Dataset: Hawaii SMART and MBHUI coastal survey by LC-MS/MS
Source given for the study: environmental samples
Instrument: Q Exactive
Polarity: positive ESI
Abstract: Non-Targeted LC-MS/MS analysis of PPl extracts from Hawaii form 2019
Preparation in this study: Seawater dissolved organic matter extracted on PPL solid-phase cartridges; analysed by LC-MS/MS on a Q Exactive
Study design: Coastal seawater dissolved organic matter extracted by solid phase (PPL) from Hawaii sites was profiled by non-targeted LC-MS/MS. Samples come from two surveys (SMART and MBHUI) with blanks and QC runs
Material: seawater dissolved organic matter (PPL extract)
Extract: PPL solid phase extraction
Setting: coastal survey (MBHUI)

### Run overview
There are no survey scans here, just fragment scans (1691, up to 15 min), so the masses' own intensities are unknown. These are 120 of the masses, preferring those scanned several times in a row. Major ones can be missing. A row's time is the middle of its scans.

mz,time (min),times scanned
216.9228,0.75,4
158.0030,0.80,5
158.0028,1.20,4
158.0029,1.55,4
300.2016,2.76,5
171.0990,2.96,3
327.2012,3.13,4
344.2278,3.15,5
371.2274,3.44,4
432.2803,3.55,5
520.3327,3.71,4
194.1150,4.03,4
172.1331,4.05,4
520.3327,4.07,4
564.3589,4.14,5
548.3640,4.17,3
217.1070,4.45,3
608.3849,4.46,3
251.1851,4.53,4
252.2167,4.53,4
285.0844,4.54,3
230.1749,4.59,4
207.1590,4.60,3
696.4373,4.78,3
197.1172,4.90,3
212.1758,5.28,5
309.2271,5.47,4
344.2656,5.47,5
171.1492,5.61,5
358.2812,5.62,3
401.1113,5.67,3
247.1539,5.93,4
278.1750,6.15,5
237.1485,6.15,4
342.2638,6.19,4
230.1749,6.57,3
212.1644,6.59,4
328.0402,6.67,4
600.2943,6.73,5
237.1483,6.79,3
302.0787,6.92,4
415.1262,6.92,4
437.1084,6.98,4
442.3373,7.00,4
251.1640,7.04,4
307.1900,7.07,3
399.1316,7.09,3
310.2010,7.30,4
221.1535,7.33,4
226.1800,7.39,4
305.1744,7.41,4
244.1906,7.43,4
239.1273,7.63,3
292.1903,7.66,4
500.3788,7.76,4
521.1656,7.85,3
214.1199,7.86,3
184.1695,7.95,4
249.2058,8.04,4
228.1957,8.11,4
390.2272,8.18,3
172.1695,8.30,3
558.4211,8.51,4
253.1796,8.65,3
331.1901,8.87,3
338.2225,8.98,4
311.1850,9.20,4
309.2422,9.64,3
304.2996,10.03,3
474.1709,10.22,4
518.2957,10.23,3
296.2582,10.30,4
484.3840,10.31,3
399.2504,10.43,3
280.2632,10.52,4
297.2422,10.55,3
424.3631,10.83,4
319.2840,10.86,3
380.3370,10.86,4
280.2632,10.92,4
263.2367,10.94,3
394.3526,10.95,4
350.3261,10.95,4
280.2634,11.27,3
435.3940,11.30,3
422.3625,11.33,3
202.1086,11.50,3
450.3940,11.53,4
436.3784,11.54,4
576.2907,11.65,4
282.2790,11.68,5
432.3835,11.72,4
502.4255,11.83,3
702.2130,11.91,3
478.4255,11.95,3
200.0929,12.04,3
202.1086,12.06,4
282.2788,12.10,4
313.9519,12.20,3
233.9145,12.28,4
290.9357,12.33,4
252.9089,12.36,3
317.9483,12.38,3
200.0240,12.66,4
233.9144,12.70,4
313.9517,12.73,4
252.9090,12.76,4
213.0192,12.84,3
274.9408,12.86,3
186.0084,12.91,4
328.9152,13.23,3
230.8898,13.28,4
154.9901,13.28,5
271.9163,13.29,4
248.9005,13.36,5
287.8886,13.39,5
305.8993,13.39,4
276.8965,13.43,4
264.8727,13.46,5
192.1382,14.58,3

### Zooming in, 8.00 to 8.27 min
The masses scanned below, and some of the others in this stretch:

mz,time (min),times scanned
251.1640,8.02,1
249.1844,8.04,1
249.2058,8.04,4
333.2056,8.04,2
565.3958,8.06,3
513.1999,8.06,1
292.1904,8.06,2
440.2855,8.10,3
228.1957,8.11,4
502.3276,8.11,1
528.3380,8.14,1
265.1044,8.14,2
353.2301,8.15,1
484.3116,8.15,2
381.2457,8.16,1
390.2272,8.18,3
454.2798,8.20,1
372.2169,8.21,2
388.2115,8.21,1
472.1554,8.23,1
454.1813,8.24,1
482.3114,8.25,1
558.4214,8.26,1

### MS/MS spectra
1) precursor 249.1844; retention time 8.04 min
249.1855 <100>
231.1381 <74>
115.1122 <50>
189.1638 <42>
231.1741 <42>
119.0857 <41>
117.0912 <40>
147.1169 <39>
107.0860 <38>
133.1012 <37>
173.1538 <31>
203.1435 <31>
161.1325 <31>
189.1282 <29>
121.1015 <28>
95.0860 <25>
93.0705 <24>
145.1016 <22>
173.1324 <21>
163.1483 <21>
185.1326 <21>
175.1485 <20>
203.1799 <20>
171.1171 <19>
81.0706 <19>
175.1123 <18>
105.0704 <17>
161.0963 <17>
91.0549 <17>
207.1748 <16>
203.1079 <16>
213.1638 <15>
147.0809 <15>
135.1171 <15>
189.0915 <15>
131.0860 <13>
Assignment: The ion is C16H25O2+. Confidence 1.00.
Peaks: 81.0706 C6H9+; 91.0549 C7H7+; 93.0705 C7H9+; 95.0860 C7H11+; 105.0704 C8H9+; 107.0860 C8H11+; 115.1122 C7H15O+; 117.0912 C6H13O2+; 119.0857 C9H11+; 121.1015 C9H13+; 131.0860 C10H11+; 133.1012 C10H13+; 135.1171 C10H15+; 145.1016 C11H13+; 147.0809 C10H11O+; 147.1169 C11H15+; 161.0963 C11H13O+ (C5H12O lost); 161.1325 C12H17+ (C4H8O2 lost); 163.1483 C12H19+ (C4H6O2 lost); 171.1171 C13H15+; 173.1324 C13H17+ (C3H8O2 lost); 173.1538 C10H21O2+ (C6H4 lost); 175.1123 C12H15O+ (C4H10O lost); 175.1485 C13H19+ (C3H6O2 lost); 185.1326 C14H17+; 189.1282 C13H17O+ (C3H8O lost); 189.1638 C14H21+ (C2H4O2 lost); 203.1435 C14H19O+ (C2H6O lost); 203.1799 C15H23+ (CH2O2 lost); 207.1748 C14H23O+ (C2H2O lost); 213.1638 C16H21+ (2 H2O lost); 249.1855 precursor

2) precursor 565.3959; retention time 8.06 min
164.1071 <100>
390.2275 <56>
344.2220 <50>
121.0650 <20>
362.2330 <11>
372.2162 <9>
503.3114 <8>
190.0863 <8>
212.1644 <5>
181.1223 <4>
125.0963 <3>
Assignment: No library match. Ranked ion formulas (unconfirmed): C28H58N2O7P+, score 0.10; C30H53N4O6+, score 0.10. Low-mass fragments fit 121.0650 C8H9O+.

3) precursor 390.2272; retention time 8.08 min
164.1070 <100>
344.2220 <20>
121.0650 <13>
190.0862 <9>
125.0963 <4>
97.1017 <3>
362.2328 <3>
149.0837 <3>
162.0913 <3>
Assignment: The ion is C22H32NO5+. Confidence 0.99.
Peaks: 121.0650 C8H9O+; 125.0963 C8H13O+; 164.1070 C10H14NO+; 190.0862 C11H12NO2+; 344.2220 C21H30NO3+ (CH2O2 lost)

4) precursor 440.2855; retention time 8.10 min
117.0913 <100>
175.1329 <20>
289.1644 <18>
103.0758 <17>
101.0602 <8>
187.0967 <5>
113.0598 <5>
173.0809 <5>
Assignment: Ion C20H42NO9+, likely [M+NH4]+ of C20H38O9; structure open. Confidence 0.97.
Peaks: 101.0602 C5H9O2+; 103.0758 C5H11O2+; 113.0598 C6H9O2+; 117.0913 C6H13O2+; 173.0809 C8H13O4+; 175.1329 C9H19O3+; 187.0967 C9H15O4+

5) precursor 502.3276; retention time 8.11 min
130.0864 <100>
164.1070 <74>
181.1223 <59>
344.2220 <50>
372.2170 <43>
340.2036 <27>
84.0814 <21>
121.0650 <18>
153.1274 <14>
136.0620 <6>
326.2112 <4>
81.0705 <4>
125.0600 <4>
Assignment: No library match. Ranked ion formulas (unconfirmed): C28H44N3O5+, score 0.79. Top candidate: [M+H]+ of C28H43N3O5. If C28H44N3O5+: assigned ions: 372.2170 C22H30NO4+, 344.2220 C21H30NO3+, 340.2036 C20H26N3O2+, 326.2112 C21H28NO2+, 181.1223 C11H17O2+, 164.1070 C10H14NO+, 153.1274 C10H17O+, 130.0864 C6H12NO2+, 125.0600 C7H9O2+, 121.0650 C8H9O+, 84.0814 C5H10N+, 81.0705 C6H9+.

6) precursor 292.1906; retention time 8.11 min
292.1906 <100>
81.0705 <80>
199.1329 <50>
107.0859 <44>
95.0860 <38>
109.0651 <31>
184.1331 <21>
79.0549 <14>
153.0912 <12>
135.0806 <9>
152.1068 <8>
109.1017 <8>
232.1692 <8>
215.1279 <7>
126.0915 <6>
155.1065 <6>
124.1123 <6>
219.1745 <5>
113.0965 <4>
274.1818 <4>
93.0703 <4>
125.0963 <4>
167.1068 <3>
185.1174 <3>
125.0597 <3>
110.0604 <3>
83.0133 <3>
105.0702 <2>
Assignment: The ion is C17H26NO3+. Confidence 0.97.
Peaks: 79.0549 C6H7+; 81.0705 C6H9+; 93.0703 C7H9+; 95.0860 C7H11+; 107.0859 C8H11+; 109.0651 C7H9O+; 109.1017 C8H13+; 113.0965 C7H13O+; 124.1123 C8H14N+; 125.0963 C8H13O+; 126.0915 C7H12NO+; 135.0806 C9H11O+; 152.1068 C9H14NO+; 153.0912 C9H13O2+; 155.1065 C9H15O2+; 184.1331 C10H18NO2+; 199.1329 C11H19O3+ (C6H7N lost); 219.1745 C15H23O+ (C2H3NO2 lost); 274.1818 C17H24NO2+ (H2O lost); 292.1906 precursor

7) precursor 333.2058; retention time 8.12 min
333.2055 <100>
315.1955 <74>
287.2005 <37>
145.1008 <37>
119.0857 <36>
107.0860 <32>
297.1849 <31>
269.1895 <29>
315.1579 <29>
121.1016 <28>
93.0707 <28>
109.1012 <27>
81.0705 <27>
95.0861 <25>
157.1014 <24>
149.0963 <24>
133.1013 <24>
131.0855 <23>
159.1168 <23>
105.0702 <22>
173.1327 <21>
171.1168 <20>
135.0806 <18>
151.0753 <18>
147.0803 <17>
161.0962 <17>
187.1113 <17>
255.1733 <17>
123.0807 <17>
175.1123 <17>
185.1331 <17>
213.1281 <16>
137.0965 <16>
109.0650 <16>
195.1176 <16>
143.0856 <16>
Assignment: The ion is C20H29O4+. Confidence 1.00.
Peaks: 81.0705 C6H9+; 93.0707 C7H9+; 95.0861 C7H11+; 105.0702 C8H9+; 107.0860 C8H11+; 109.0650 C7H9O+; 109.1012 C8H13+; 119.0857 C9H11+; 121.1016 C9H13+; 123.0807 C8H11O+; 131.0855 C10H11+; 133.1013 C10H13+; 135.0806 C9H11O+; 137.0965 C9H13O+; 143.0856 C11H11+; 145.1008 C11H13+; 147.0803 C10H11O+; 149.0963 C10H13O+; 151.0753 C9H11O2+; 157.1014 C12H13+; 159.1168 C12H15+; 161.0962 C11H13O+; 171.1168 C13H15+; 173.1327 C13H17+; 175.1123 C12H15O+; 185.1331 C14H17+; 213.1281 C15H17O+; 287.2005 C19H27O2+ (CH2O2 lost); 297.1849 C20H25O2+ (2 H2O lost); 315.1955 C20H27O3+ (H2O lost); 333.2055 precursor

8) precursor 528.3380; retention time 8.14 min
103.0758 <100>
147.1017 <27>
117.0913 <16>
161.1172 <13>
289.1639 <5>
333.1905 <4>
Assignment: Ion C24H50NO11+, likely [M+NH4]+ of C24H46O11; structure open. Confidence 0.99.
Peaks: 103.0758 C5H11O2+; 117.0913 C6H13O2+; 147.1017 C7H15O3+; 161.1172 C8H17O3+

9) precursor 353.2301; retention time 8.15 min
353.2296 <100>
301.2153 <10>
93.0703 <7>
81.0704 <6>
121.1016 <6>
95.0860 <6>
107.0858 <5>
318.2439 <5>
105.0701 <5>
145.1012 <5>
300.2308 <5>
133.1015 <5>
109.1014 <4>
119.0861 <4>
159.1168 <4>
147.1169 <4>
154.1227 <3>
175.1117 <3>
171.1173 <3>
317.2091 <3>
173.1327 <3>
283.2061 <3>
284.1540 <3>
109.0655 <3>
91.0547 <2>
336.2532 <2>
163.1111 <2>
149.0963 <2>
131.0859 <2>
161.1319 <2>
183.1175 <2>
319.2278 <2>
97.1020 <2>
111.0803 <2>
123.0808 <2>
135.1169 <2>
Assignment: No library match. Formula: undetermined. Losses from the precursor: 2 H2O to 317.2091. Low-mass fragments fit 173.1327 C13H17+, 171.1173 C13H15+, 159.1168 C12H15+, 149.0963 C10H13O+, 147.1169 C11H15+, 145.1012 C11H13+, 135.1169 C10H15+, 133.1015 C10H13+, 131.0859 C10H11+, 123.0808 C8H11O+, 121.1016 C9H13+, 119.0861 C9H11+, 109.1014 C8H13+, 109.0655 C7H9O+, 107.0858 C8H11+, 105.0701 C8H9+, 97.1020 C7H13+, 95.0860 C7H11+, 93.0703 C7H9+, 91.0547 C7H7+, 81.0704 C6H9+. Often a marker: 91.0547 (benzyl or tropylium); isomers are possible.

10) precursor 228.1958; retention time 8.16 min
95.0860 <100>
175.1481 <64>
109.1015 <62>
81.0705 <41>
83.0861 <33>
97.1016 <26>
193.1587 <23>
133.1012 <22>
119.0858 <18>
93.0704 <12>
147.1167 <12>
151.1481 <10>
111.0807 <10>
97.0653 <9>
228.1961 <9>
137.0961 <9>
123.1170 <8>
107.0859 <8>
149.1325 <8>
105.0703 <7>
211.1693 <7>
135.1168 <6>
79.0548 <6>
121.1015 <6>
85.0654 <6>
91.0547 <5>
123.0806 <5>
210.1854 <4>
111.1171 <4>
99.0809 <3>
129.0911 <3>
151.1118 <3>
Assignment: The ion is C13H26NO2+. Confidence 1.00. Class: Fatty Acyls.
Peaks: 79.0548 C6H7+; 81.0705 C6H9+; 83.0861 C6H11+; 85.0654 C5H9O+; 91.0547 C7H7+; 93.0704 C7H9+; 95.0860 C7H11+; 97.0653 C6H9O+; 97.1016 C7H13+; 105.0703 C8H9+; 107.0859 C8H11+; 109.1015 C8H13+; 111.0807 C7H11O+; 111.1171 C8H15+; 119.0858 C9H11+; 121.1015 C9H13+; 123.0806 C8H11O+; 123.1170 C9H15+; 133.1012 C10H13+; 135.1168 C10H15+; 147.1167 C11H15+; 149.1325 C11H17+; 151.1481 C11H19+ (C2H7NO2 lost); 175.1481 C13H19+ (2 H2O + NH3 lost); 193.1587 C13H21O+ (H2O + NH3 lost); 210.1854 C13H24NO+ (H2O lost); 211.1693 C13H23O2+ (NH3 lost); 228.1961 precursor

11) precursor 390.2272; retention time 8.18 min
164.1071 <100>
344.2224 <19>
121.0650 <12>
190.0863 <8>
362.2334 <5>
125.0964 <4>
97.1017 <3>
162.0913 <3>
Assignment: The ion is C22H32NO5+. Confidence 0.99.
Peaks: 121.0650 C8H9O+; 125.0964 C8H13O+; 164.1071 C10H14NO+; 190.0863 C11H12NO2+; 344.2224 C21H30NO3+ (CH2O2 lost); 362.2334 C21H32NO4+ (CO lost)

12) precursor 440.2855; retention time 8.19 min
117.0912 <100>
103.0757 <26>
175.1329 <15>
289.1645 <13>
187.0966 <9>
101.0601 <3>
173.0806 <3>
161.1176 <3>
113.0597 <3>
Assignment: Ion C20H42NO9+, likely [M+NH4]+ of C20H38O9; structure open. Confidence 0.97.
Peaks: 103.0757 C5H11O2+; 117.0912 C6H13O2+; 175.1329 C9H19O3+; 187.0966 C9H15O4+

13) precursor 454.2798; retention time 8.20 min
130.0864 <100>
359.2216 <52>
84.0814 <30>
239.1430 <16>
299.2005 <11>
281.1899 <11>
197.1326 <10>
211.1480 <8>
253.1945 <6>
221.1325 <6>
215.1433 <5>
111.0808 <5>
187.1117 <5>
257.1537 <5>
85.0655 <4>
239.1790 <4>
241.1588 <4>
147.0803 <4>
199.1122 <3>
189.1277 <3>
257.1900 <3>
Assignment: The ion is C24H40NO7+. Confidence 0.99.
Peaks: 85.0655 C5H9O+; 111.0808 C7H11O+; 187.1117 C13H15O+; 197.1326 C15H17+; 211.1480 C16H19+; 215.1433 C15H19O+; 221.1325 C17H17+; 239.1430 C17H19O+; 359.2216 C22H31O4+

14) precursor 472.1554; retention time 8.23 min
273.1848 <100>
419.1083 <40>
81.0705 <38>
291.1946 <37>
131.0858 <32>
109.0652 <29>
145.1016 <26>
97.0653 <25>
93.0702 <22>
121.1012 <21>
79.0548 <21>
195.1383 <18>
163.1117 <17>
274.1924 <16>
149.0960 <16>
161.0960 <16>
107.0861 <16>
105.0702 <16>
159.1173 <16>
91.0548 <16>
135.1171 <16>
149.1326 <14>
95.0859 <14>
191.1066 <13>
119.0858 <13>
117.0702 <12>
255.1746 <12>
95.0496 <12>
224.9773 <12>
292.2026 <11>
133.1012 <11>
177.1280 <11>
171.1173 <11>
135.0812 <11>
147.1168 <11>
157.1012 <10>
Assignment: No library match. Ranked ion formulas (unconfirmed): C19H26N3O11+, score 0.62. Top candidate: [M+H]+ of C19H25N3O11. If C19H26N3O11+: fragments: 419.1083 C19H19N2O9+, 255.1746 C18H23O+, 195.1383 C12H19O2+, 191.1066 C12H15O2+, 177.1280 C12H17O+, 171.1173 C13H15+, 163.1117 C11H15O+, 161.0960 C11H13O+, 159.1173 C12H15+, 157.1012 C12H13+, 149.1326 C11H17+, 149.0960 C10H13O+, 147.1168 C11H15+, 145.1016 C11H13+, 135.1171 C10H15+, 135.0812 C9H11O+, 133.1012 C10H13+, 131.0858 C10H11+, 121.1012 C9H13+, 119.0858 C9H11+, 117.0702 C9H9+, 109.0652 C7H9O+, 107.0861 C8H11+, 105.0702 C8H9+, 97.0653 C6H9O+, 95.0859 C7H11+, 95.0496 C6H7O+, 93.0702 C7H9+, 91.0548 C7H7+, 81.0705 C6H9+, 79.0548 C6H7+.

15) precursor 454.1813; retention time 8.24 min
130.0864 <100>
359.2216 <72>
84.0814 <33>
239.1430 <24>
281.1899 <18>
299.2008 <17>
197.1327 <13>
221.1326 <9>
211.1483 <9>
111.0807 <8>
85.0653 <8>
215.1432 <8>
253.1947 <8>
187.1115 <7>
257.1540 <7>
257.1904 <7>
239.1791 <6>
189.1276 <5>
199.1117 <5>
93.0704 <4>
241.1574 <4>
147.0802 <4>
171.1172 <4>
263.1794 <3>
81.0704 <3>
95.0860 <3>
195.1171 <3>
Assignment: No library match. Formula: undetermined. Low-mass fragments fit 130.0864 C6H12NO2+, 111.0807 C7H11O+, 85.0653 C5H9O+, 84.0814 C5H10N+. Often a marker: 84.0814 (lysine or pipecolate immonium); isomers are possible.

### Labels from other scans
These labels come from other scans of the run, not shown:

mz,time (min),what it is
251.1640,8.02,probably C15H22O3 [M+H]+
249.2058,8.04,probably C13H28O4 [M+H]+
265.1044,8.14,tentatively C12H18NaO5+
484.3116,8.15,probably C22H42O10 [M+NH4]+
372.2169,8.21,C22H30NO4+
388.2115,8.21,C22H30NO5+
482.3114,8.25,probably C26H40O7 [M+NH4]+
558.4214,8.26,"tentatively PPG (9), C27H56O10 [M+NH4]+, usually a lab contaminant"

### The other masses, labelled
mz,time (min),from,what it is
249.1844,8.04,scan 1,C16H25O2+
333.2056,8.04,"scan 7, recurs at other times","C20H29O4+ (perhaps background, or a peak's tail)"
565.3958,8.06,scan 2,unlabelled
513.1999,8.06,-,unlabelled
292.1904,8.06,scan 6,C17H26NO3+
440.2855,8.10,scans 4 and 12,probably C20H38O9 [M+NH4]+
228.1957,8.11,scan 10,C13H26NO2+
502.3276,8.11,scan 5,unlabelled
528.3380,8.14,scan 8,probably C24H46O11 [M+NH4]+
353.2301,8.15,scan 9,unlabelled
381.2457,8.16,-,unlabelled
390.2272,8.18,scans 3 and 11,C22H32NO5+
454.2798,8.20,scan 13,C24H40NO7+
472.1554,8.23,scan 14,unlabelled
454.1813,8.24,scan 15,unlabelled